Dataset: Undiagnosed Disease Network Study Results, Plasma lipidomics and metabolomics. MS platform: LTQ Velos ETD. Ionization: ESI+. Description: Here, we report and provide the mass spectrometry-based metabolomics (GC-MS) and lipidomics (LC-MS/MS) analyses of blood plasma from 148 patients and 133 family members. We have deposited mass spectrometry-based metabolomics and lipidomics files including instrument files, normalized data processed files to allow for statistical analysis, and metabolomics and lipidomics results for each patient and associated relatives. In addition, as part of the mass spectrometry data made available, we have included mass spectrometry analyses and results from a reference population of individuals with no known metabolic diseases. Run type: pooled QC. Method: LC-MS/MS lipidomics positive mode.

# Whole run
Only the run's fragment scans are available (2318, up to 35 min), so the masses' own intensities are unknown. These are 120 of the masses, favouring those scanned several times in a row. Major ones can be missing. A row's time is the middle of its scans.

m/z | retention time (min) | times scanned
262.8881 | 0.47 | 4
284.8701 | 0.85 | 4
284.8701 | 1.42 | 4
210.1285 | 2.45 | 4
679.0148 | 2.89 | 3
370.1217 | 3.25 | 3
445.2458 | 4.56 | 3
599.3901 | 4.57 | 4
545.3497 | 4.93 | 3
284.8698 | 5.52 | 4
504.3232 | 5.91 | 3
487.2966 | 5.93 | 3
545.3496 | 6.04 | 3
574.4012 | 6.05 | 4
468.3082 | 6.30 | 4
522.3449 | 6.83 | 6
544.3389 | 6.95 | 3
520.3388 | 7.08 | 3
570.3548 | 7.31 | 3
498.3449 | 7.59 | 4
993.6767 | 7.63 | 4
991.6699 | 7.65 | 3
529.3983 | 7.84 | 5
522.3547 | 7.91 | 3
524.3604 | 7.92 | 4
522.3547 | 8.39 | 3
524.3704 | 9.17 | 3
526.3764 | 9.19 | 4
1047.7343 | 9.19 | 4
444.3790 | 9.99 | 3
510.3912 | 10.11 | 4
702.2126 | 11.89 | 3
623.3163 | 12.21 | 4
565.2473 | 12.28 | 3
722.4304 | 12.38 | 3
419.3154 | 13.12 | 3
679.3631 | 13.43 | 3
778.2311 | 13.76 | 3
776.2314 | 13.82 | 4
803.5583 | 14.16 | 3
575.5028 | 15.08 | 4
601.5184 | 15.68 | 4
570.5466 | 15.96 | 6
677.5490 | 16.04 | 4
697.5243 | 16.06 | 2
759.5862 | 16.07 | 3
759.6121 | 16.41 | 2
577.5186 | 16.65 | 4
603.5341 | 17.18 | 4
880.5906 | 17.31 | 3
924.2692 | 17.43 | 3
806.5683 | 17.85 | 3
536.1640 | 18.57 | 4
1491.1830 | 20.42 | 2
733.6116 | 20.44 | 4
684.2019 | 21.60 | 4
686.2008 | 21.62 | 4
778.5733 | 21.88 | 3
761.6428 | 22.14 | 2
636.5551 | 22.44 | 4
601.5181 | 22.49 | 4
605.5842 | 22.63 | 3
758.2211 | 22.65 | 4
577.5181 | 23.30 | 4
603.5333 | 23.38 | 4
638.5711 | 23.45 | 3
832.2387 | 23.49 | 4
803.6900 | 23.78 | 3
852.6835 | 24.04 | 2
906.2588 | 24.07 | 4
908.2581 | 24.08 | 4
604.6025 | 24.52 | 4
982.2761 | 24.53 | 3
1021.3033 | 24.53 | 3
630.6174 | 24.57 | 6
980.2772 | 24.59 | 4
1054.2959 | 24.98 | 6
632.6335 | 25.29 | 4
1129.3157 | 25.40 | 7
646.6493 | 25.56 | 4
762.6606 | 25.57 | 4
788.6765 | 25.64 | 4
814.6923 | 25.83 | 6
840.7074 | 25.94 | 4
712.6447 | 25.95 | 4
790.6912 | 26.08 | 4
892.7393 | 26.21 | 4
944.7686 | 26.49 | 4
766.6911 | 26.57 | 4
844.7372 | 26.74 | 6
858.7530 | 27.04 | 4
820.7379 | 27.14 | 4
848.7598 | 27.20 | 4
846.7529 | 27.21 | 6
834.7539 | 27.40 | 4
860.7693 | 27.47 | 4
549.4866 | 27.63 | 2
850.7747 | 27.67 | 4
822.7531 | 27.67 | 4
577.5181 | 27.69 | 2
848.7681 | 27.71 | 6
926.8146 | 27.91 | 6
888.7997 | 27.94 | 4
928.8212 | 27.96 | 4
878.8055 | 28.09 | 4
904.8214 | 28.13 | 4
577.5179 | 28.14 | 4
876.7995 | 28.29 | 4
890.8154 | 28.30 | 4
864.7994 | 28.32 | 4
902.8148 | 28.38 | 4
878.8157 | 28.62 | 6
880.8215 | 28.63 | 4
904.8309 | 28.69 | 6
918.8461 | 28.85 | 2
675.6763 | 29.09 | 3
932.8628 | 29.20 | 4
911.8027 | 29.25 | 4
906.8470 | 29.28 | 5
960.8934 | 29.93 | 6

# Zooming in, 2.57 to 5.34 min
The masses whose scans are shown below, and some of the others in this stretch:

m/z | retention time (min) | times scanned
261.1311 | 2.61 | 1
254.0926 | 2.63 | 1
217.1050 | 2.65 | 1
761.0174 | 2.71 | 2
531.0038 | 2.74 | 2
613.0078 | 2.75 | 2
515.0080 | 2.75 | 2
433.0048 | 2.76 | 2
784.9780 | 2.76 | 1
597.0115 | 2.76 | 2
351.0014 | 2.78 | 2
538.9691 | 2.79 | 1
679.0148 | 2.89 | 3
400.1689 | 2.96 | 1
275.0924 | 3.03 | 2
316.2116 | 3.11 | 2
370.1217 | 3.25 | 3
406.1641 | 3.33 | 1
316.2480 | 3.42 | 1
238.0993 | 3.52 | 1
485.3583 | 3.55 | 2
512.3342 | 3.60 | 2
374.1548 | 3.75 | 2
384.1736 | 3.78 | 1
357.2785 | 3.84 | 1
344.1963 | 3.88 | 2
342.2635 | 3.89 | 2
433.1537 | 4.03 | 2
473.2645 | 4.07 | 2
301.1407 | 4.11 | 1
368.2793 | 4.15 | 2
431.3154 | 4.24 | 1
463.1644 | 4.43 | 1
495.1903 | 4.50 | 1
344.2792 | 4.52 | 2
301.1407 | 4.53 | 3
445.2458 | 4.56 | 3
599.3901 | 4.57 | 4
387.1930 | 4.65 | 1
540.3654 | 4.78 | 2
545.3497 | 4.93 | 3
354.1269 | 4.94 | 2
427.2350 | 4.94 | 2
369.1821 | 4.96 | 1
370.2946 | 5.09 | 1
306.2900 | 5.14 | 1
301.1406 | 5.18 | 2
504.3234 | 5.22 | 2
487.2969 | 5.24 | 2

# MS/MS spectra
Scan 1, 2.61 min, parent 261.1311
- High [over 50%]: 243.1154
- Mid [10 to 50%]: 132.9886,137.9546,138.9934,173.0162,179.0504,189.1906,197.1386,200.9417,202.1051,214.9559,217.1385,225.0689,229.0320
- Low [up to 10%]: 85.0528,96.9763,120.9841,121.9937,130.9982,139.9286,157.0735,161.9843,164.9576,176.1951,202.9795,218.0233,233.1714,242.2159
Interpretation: Best ion formula, uncertain: C10H22NaO6+. This ion alone may not settle the call. Much of the strong signal is not assigned to this ion.

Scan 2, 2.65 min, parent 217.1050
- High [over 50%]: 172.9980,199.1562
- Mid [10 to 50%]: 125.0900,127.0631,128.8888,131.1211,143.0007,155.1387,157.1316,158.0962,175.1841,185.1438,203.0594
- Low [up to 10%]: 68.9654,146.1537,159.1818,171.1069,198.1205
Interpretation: Unknown.

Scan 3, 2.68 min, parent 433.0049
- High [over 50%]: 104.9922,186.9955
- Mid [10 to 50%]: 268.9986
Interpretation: Reads as salt cluster ion (C10H15O10Na6+). Confidence 0.87.

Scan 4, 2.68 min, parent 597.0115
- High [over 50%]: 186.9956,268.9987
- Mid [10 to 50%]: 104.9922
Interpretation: Reads as salt cluster ion (C14H21O14Na8+). Confidence 0.94.

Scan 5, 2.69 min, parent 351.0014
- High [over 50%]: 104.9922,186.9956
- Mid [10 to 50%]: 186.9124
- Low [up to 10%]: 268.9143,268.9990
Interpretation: Reads as salt cluster ion (C8H12O8Na5+). Confidence 0.97.

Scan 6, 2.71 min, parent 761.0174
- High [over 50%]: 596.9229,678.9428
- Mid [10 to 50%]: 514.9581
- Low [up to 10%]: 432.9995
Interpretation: Reads as salt cluster ion (C18H27O18Na10+). This scan alone may not settle the call. Confidence 0.84.

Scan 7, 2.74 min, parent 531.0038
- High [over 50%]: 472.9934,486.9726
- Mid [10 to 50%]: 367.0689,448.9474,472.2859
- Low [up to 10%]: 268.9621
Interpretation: Likely inorganic or metal-containing ion. This scan alone may not settle the call. Confidence 0.54.

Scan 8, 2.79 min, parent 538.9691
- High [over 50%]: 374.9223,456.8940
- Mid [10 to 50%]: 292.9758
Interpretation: Likely inorganic or metal-containing ion. This scan alone may not settle the call. Confidence 0.75.

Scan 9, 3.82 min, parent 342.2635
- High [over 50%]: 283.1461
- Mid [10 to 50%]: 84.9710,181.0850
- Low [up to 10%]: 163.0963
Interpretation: Best ion formula, uncertain: C19H36NO4+. This scan alone may not settle the call. Much of the strong signal is not assigned to this ion.

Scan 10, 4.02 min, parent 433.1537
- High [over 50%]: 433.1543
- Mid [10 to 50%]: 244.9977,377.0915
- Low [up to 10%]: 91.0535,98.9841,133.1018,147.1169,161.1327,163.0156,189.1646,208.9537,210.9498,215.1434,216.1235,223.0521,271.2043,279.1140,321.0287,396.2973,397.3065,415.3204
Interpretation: Mass differences fit C4H8 to 377.0915. By mass alone: 161.1327 C12H17+, 147.1169 C11H15+.

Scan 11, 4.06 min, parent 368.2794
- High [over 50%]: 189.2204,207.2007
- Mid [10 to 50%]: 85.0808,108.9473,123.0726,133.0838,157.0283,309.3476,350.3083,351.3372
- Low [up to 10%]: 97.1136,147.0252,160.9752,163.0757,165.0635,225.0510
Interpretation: Best ion formula, uncertain: C21H38NO4+. This scan alone may not settle the call. Much of the strong signal is not assigned to this ion.

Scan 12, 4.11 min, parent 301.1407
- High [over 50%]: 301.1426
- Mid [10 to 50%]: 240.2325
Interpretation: Best ion formula, uncertain: C16H22NaO4+. This scan alone may not settle the call.

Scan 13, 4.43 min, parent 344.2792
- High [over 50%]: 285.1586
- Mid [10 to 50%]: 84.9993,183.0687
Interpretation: Ion formula C19H38NO4+; adduct and structure open. This scan alone may not settle the call. Much of the strong signal is not assigned to this ion.

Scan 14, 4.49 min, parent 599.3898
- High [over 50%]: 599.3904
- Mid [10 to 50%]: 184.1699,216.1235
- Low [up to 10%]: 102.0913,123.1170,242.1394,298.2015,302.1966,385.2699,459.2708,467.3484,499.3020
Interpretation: Tentative formulas, best first: C31H55N2O9+ 0.69. If C31H55N2O9+: peaks explained: 499.3020 C25H43N2O8+, 467.3484 C26H47N2O5+, 459.2708 C22H39N2O8+, 385.2699 C20H37N2O5+, 302.1966 C15H28NO5+, 298.2015 C16H28NO4+, 242.1394 C12H20NO4+, 216.1235 C10H18NO4+, 184.1699 C11H22NO+, 123.1170 C9H15+, 102.0913 C5H12NO+.

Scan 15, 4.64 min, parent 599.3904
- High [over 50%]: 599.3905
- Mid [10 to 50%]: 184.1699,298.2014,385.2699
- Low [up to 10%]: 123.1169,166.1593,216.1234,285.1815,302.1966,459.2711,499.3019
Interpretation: Tentative formulas, best first: C31H55N2O9+ 0.29. By mass alone: 166.1593 C11H20N+.

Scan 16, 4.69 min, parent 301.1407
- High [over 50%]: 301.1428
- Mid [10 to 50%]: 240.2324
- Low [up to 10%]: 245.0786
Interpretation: Ion formula C16H22NaO4+; adduct and structure open. This ion alone may not settle the call.

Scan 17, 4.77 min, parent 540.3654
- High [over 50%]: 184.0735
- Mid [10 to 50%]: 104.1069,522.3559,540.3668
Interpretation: Likely formula C26H54NO8P ([M+H]+, ion C26H55NO8P+). Confidence 0.86. Likely class: Glycerophospholipids.
Peak assignments:
  540.3668: C26H55NO8P+ (precursor)
  522.3559: C26H53NO7P+ (loss of H2O)
  184.0735: C5H15NO4P+
  104.1069: C5H14NO+

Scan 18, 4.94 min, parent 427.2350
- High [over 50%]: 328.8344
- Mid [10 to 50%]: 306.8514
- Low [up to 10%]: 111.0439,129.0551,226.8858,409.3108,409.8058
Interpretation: By mass alone: 129.0551 C6H9O3+, 111.0439 C6H7O2+.

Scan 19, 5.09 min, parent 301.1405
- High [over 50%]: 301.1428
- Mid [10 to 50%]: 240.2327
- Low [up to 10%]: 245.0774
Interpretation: Ion formula C16H22NaO4+; adduct and structure open. This ion alone may not settle the call.

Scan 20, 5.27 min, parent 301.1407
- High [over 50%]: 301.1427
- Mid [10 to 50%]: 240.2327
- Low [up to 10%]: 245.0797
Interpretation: Ion formula C16H22NaO4+; adduct and structure open. This ion alone may not settle the call.

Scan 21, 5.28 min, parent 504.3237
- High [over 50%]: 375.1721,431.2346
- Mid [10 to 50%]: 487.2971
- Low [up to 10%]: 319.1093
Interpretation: Best ion formula, uncertain: C29H47NO4P+. Confidence 0.59.
Peak assignments:
  487.2971: C29H44O4P+ (loss of NH3)
  431.2346: C25H36O4P+ (loss of C4H11N)
  375.1721: C21H28O4P+ (loss of C8H19N)
  319.1093: C17H20O4P+ (loss of C12H27N)
Possible structures for C29H43O4P [M+NH4]+ (probability):
  CC(C)(C)c1cc2c(c(C(C)(C)C)c1)OP(=O)(O)Oc1c(cc(C(C)(C)C)cc1C(C)(C)C)C2 47%
  not listed 53%

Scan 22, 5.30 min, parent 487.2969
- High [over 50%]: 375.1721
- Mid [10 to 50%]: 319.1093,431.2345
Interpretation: Tentatively CC(C)(C)c1cc2c(c(C(C)(C)C)c1)OP(=O)(O)Oc1c(cc(C(C)(C)C)cc1C(C)(C)C)C2 (C29H43O4P, [M+H]+). Confidence 0.53. Likely class: Organic phosphoric acids and derivatives.
Peak assignments:
  431.2345: C25H36O4P+ (loss of C4H8)
  375.1721: C21H28O4P+ (loss of C8H16)
  319.1093: C17H20O4P+ (loss of C12H24)
Possible structures for C29H43O4P [M+H]+ (probability):
  CC(C)(C)c1cc2c(c(C(C)(C)C)c1)OP(=O)(O)Oc1c(cc(C(C)(C)C)cc1C(C)(C)C)C2 53%
  CC(C)(C)c1ccc2c(C(C)(C)C)c1Cc1c(C(C)(C)C)ccc(c1C(C)(C)C)OP(=O)(O)O2 4%
  COP1(=O)Oc2c(cc(C(C)(C)C)cc2C(C)(C)C)-c2cc(C(C)(C)C)cc(C(C)(C)C)c2O1 4%
  CC(C)(C)c1cc2c(c(C(C)(C)C)c1)Cc1c(cc(C(C)(C)C)cc1C(C)(C)C)OP(=O)(O)O2 4%
  not listed 35%

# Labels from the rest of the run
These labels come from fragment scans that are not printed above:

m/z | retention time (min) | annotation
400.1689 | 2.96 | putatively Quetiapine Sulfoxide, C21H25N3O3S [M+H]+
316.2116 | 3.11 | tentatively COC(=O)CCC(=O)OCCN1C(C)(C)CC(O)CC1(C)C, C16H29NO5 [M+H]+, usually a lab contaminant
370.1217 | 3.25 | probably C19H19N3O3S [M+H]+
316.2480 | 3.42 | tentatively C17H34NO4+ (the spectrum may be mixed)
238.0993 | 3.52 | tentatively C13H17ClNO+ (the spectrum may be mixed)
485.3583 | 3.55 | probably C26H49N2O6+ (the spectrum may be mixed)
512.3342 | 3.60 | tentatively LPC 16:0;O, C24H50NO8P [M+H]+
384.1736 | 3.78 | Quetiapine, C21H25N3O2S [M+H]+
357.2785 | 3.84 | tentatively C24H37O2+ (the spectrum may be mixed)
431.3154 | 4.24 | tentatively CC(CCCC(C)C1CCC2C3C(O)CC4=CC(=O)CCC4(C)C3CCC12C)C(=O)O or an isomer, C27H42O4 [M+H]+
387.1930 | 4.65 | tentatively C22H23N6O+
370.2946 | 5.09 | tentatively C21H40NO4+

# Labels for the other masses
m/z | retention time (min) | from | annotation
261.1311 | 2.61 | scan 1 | tentatively C10H22NaO6+ (the spectrum may be mixed)
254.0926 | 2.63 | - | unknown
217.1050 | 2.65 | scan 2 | unknown
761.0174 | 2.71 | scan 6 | probably a salt cluster ion
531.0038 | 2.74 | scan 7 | probably an inorganic or metal-containing ion
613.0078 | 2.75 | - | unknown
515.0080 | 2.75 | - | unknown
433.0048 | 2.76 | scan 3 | probably a salt cluster ion
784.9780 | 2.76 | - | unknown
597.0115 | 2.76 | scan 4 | probably a salt cluster ion
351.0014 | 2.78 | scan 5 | probably a salt cluster ion
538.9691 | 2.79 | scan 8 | probably an inorganic or metal-containing ion
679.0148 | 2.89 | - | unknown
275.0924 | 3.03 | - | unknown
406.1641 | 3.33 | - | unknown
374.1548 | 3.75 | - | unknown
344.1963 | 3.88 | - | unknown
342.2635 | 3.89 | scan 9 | tentatively C19H36NO4+ (the spectrum may be mixed)
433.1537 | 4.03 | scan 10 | unknown
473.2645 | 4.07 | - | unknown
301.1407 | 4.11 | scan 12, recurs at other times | tentatively C16H22NaO4+ (perhaps background, or a peak's tail)
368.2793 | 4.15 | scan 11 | tentatively C21H38NO4+ (the spectrum may be mixed)
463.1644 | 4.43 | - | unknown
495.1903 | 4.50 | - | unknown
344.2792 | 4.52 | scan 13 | probably C19H38NO4+ (the spectrum may be mixed)
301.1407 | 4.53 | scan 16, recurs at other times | probably C16H22NaO4+ (perhaps background, or a peak's tail)
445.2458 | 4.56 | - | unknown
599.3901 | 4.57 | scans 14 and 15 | unknown
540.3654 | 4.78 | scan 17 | probably C26H54NO8P [M+H]+
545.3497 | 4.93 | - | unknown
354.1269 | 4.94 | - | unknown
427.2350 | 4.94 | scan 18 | unknown
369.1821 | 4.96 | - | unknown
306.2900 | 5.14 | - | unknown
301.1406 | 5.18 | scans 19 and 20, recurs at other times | probably C16H22NaO4+ (perhaps background, or a peak's tail)
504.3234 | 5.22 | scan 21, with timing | probably [M+NH4]+ of the molecule that gives 487.2969 (C29H43O4P), usually a lab contaminant
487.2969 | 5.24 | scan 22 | tentatively CC(C)(C)c1cc2c(c(C(C)(C)C)c1)OP(=O)(O)Oc1c(cc(C(C)(C)C)cc1C(C)(C)C)C2, C29H43O4P [M+H]+, usually a lab contaminant

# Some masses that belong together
- At 5.24 min, 2 masses probably come from one molecule, tentatively CC(C)(C)c1cc2c(c(C(C)(C)C)c1)OP(=O)(O)Oc1c(cc(C(C)(C)C)cc1C(C)(C)C)C2 (C29H43O4P), usually a lab contaminant: 487.2969 [M+H]+ and 504.3234 [M+NH4]+.